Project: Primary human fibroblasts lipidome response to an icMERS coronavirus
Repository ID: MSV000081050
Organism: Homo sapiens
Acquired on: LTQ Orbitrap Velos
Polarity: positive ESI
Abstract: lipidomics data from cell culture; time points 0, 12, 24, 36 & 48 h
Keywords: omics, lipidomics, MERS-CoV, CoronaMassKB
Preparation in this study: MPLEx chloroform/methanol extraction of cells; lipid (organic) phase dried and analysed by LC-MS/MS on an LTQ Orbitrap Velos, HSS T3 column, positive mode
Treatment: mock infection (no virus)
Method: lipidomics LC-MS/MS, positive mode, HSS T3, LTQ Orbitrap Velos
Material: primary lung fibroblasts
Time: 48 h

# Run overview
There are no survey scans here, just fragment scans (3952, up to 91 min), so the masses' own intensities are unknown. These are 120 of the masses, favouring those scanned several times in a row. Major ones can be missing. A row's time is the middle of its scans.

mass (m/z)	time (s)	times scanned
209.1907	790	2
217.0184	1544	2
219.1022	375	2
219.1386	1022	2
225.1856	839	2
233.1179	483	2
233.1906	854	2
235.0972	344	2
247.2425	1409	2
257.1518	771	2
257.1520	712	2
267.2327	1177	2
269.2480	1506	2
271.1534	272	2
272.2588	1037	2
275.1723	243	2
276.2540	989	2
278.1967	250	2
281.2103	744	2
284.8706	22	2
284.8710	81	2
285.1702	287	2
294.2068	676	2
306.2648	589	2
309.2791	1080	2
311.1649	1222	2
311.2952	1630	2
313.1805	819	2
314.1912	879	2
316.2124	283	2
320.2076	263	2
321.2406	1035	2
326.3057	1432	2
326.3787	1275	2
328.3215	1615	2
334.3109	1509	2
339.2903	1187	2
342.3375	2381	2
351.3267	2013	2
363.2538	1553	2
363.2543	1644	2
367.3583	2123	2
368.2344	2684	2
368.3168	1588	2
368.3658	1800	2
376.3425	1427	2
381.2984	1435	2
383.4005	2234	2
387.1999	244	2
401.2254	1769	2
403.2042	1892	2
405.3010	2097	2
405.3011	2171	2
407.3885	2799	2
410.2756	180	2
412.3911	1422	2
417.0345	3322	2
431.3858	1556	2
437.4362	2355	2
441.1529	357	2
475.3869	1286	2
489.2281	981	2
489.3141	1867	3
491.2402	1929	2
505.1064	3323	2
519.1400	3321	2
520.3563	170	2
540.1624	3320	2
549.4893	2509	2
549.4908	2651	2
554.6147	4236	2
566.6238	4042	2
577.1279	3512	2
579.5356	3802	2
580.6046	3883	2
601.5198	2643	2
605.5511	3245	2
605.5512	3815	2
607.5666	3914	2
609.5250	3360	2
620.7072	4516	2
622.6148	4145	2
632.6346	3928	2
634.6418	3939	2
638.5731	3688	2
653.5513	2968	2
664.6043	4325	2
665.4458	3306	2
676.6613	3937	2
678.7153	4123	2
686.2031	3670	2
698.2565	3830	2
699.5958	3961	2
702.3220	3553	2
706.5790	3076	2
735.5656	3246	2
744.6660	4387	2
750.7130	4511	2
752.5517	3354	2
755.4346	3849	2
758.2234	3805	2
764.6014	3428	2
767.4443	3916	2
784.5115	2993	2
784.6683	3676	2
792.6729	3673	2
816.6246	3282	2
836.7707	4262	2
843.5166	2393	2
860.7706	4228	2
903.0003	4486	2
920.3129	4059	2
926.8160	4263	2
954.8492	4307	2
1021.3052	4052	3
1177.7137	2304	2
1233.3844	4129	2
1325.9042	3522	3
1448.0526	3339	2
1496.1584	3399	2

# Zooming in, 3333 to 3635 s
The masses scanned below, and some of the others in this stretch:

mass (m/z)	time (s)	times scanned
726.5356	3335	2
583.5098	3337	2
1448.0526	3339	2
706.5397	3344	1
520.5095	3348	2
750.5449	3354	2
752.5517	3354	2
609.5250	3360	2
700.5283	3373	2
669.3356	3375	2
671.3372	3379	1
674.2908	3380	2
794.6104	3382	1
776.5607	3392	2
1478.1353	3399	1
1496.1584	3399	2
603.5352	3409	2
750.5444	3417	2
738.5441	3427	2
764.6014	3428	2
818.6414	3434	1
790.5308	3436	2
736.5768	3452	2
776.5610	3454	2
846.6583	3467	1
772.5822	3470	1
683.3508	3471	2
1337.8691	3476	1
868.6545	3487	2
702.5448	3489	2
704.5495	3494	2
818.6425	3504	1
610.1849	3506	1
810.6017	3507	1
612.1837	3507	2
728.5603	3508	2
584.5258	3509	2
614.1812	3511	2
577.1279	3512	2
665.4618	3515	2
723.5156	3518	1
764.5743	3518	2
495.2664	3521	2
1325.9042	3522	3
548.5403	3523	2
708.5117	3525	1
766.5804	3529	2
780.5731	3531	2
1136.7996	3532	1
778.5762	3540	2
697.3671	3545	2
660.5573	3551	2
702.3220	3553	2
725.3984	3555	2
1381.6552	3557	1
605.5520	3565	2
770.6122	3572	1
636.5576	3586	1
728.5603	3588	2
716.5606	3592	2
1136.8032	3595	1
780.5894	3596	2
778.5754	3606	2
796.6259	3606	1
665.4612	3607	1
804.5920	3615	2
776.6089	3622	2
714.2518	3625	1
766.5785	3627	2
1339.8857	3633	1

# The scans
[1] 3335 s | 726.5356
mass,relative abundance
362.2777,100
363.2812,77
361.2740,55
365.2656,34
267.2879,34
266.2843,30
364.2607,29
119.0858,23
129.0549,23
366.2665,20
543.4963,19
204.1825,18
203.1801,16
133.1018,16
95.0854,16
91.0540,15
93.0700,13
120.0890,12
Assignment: Ion formula C41H75NO7P+; adduct and structure open. Class: Glycerophospholipids. The selected precursor is its M+2 isotope peak.

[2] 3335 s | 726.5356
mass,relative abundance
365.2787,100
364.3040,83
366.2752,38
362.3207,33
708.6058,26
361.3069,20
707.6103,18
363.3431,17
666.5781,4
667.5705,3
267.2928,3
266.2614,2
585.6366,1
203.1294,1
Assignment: Ion formula probably C41H75NO7P+. The selected precursor is its M+2 isotope peak.

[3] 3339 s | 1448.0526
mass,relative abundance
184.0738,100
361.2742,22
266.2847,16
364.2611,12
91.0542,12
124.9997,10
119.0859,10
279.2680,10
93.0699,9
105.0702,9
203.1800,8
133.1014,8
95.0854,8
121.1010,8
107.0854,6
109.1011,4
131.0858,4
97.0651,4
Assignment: Probably PE O-36:5, C41H74NO7P, as [2M+H]+. This ion alone may not settle the call.

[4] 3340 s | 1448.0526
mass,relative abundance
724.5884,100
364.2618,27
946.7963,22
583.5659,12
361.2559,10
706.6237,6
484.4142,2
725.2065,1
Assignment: Ion formula C82H149N2O14P2+; adduct and structure open. This ion alone may not settle the call. Much of the strong signal is not assigned to this ion.

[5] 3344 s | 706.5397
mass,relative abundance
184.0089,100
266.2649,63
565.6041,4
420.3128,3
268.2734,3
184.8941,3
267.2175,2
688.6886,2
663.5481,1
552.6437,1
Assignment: Ion formula probably C38H77NO8P+. This scan alone may not settle the call.

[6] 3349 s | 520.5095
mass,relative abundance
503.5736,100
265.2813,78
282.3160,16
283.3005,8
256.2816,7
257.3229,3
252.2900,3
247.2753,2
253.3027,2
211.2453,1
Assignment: Ion formula C34H66NO2+; adduct and structure open. This scan alone may not settle the call. Much of the strong signal is not assigned to this ion.

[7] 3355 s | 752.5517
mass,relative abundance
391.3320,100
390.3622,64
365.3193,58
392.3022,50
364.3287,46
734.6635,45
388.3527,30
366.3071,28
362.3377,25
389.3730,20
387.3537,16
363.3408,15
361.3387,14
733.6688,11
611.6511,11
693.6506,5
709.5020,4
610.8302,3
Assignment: Ion formula probably C43H77NO7P+. The selected precursor is its M+2 isotope peak.

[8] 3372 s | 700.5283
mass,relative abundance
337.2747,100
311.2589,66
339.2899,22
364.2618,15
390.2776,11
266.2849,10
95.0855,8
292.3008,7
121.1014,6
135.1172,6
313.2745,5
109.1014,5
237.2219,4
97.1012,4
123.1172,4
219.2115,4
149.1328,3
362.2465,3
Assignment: Fragment formulas: 337.2747 C21H37O3+, 311.2589 C19H35O3+. C39H74NO7P, [M+H]+: PE O-34:3 or an isomer (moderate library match). Compound class: ether phosphatidylethanolamine.

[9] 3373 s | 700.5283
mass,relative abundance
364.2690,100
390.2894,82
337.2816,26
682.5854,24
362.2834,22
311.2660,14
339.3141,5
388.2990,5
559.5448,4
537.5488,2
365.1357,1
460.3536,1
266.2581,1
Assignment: Ion formula probably C39H75NO7P+.

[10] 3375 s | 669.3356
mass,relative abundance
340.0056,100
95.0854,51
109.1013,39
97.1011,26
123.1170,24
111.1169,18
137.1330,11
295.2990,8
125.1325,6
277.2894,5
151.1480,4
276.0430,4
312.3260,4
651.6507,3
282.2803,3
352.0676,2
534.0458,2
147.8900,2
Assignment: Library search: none. No confident formula. Low-mass fragments fit 123.1170 C9H15+, 111.1169 C8H15+, 109.1013 C8H13+, 97.1011 C7H13+, 95.0854 C7H11+.

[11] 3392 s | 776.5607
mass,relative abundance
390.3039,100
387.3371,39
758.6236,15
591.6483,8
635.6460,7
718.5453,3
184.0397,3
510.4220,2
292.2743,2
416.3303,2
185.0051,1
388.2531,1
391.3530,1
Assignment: Ion formula C45H79NO7P+; adduct and structure open. This scan alone may not settle the call.

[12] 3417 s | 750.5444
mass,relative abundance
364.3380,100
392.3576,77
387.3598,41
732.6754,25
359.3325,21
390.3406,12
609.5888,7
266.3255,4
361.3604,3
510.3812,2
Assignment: Ion formula probably C43H77NO7P+. This scan alone may not settle the call.

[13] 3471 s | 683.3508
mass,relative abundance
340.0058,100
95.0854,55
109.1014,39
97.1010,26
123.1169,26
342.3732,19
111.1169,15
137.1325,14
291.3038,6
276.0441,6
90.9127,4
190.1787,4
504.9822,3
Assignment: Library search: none. No confident formula. Low-mass fragments fit 123.1169 C9H15+, 111.1169 C8H15+, 109.1014 C8H13+, 97.1010 C7H13+, 95.0854 C7H11+.

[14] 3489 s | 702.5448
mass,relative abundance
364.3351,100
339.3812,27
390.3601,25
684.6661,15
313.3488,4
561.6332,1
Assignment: Ion formula probably C39H77NO7P+. Class: Glycerophospholipids.

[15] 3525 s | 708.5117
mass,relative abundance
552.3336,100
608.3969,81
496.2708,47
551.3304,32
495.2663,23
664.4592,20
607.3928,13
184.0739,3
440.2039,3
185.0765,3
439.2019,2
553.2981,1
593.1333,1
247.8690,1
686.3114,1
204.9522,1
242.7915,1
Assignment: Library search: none. Candidate ion formulas, none certain: C46H66N3O3+ 0.14.

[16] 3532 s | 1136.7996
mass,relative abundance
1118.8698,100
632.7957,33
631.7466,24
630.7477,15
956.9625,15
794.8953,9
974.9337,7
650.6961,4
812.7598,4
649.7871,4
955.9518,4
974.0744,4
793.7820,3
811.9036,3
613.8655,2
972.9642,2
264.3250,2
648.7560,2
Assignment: Ion formula probably C60H112NO18+. The selected precursor is its M+2 isotope peak.

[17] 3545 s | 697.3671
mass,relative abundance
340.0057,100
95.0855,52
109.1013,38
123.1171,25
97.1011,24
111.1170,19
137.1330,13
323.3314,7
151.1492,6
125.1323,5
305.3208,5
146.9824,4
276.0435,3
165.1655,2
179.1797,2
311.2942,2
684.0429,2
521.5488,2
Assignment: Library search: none. No confident formula. Low-mass fragments fit 123.1171 C9H15+, 111.1170 C8H15+, 109.1013 C8H13+, 97.1011 C7H13+, 95.0855 C7H11+.

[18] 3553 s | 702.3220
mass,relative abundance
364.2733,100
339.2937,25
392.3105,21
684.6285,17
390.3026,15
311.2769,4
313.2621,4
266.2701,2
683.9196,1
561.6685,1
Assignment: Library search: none. Candidate ion formulas, none certain: C39H48N3O7S+ 0.09.

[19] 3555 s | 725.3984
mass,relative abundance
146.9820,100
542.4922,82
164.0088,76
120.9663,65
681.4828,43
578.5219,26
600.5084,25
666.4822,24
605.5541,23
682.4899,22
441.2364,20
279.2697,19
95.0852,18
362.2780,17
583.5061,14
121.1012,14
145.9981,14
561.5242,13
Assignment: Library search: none. No confident formula. Low-mass fragments fit 121.1012 C9H13+, 95.0852 C7H11+.

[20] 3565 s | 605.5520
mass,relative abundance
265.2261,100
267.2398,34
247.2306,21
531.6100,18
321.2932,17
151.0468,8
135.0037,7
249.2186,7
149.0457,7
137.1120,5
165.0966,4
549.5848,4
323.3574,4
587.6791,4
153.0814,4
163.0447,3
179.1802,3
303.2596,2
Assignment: Ion formula C39H73O4+; adduct and structure open. This scan alone may not settle the call. Much of the strong signal is not assigned to this ion.

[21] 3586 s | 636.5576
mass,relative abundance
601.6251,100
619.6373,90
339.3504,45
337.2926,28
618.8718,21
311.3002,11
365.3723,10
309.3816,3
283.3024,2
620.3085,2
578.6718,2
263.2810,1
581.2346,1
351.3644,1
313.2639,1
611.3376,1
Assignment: Ion formula C39H74NO5+; adduct and structure open. This scan alone may not settle the call. Much of the strong signal is not assigned to this ion.

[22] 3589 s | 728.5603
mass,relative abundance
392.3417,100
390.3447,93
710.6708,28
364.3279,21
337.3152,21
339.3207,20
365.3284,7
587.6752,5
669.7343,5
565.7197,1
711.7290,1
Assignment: Ion formula C41H79NO7P+; adduct and structure open. This scan alone may not settle the call.

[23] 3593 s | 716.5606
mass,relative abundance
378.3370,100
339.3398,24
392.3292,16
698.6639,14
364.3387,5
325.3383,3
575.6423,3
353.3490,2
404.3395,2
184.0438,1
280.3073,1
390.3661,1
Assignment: Likely formula C40H78NO7P ([M+H]+, ion C40H79NO7P+). Class: Glycerophospholipids. This scan alone may not settle the call.

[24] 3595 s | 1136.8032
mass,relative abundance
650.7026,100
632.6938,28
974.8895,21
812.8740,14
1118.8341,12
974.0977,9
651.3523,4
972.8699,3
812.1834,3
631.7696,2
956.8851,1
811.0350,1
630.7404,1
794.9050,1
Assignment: Ion formula probably C60H114NO18+. This scan alone may not settle the call.

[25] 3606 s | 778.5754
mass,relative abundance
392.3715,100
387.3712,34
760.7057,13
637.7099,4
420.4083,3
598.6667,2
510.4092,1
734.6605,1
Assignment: Ion formula C45H81NO7P+; adduct and structure open. This scan alone may not settle the call. Much of the strong signal is not assigned to this ion.

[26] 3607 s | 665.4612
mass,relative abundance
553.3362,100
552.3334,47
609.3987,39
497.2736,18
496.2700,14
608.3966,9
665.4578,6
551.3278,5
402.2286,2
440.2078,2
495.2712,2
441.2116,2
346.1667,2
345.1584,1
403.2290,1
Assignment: Ion formula probably C42H64O4P+. The selected precursor is its M+2 isotope peak.

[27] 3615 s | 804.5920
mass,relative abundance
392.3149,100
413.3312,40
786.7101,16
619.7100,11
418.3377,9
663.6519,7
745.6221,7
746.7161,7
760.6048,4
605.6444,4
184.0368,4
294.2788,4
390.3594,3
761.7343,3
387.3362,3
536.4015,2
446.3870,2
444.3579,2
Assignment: Ion formula C47H83NO7P+; adduct and structure open. Class: Glycerophospholipids. This scan alone may not settle the call.

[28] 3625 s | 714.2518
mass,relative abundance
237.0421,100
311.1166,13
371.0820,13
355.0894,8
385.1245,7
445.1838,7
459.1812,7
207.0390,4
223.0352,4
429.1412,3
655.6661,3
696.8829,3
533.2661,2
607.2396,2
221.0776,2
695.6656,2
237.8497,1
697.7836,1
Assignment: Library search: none. Candidate ion formulas, none certain: C34H40N3O14+ 0.12.

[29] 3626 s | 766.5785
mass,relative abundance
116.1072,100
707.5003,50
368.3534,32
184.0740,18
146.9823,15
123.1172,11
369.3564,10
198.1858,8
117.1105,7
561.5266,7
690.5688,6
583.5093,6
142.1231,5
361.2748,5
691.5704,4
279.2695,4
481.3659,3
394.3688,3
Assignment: Probably PC 36:3, C44H82NO8P, as [M+H-H2O]+. This scan alone may not settle the call.

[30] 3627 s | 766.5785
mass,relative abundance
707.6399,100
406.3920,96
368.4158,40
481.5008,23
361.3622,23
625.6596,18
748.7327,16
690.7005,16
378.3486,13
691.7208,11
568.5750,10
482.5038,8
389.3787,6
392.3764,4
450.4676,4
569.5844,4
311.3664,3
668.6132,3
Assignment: Ion formula C44H81NO7P+; adduct and structure open. This scan alone may not settle the call. Much of the strong signal is not assigned to this ion.

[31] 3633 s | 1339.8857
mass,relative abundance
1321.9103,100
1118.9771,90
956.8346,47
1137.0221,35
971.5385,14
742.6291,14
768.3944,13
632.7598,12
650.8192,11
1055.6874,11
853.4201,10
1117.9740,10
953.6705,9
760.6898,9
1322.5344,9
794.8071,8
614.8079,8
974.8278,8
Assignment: Ion formula probably C68H127N2O23+. This ion alone may not settle the call. Much of the strong signal is not assigned to this ion.

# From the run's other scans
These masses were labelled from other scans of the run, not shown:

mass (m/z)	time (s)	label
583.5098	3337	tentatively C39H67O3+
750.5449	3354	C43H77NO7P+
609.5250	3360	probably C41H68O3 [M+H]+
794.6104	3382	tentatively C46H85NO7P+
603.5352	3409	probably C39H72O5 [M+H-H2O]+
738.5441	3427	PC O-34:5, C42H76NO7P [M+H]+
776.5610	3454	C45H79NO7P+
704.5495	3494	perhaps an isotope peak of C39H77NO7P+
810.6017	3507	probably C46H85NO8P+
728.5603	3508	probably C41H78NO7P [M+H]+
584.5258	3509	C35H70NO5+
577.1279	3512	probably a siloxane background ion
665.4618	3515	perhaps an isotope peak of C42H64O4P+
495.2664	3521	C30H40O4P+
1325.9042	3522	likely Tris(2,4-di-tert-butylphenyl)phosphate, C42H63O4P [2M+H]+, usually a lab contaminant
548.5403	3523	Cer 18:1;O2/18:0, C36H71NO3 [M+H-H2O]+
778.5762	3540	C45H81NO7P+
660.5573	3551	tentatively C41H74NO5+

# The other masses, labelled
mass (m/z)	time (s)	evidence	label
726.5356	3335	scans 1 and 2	perhaps an isotope peak of C41H75NO7P+
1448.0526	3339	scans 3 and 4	likely PE O-36:5, C41H74NO7P [2M+H]+
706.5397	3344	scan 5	tentatively C38H77NO8P+
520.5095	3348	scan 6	probably C34H66NO2+ (the spectrum may be mixed)
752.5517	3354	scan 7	perhaps an isotope peak of C43H77NO7P+
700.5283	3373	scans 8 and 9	tentatively PE O-34:3 or an isomer, C39H74NO7P [M+H]+
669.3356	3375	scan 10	unlabelled
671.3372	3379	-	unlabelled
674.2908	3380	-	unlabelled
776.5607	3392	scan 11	probably C45H79NO7P+
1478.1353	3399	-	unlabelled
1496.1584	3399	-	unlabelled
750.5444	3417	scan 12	tentatively C43H77NO7P+
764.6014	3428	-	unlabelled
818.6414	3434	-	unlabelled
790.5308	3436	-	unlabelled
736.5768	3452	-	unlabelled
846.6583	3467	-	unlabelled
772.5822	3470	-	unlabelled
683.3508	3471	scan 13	unlabelled
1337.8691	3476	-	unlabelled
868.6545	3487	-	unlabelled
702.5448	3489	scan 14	tentatively C39H77NO7P+
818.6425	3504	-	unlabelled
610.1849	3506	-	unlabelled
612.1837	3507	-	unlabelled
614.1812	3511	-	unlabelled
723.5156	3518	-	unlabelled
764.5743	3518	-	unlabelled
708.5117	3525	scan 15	unlabelled
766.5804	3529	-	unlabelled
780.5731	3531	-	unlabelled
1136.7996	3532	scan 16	perhaps an isotope peak of C60H112NO18+
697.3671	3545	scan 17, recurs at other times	unlabelled (perhaps background, or a peak's tail)
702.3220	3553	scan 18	unlabelled
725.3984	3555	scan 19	unlabelled
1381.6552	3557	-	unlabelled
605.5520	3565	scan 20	probably C39H73O4+ (the spectrum may be mixed)
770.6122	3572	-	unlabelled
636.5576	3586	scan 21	probably C39H74NO5+ (the spectrum may be mixed)
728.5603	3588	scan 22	probably C41H79NO7P+
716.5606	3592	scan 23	probably C40H78NO7P [M+H]+
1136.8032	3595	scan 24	tentatively C60H114NO18+
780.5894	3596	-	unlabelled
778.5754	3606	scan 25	probably C45H81NO7P+ (the spectrum may be mixed)
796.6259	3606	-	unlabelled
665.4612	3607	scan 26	perhaps an isotope peak of C42H64O4P+
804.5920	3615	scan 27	probably C47H83NO7P+
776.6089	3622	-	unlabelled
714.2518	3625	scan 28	unlabelled
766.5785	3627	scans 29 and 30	likely PC 36:3, C44H82NO8P [M+H-H2O]+
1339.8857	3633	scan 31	tentatively C68H127N2O23+ (the spectrum may be mixed)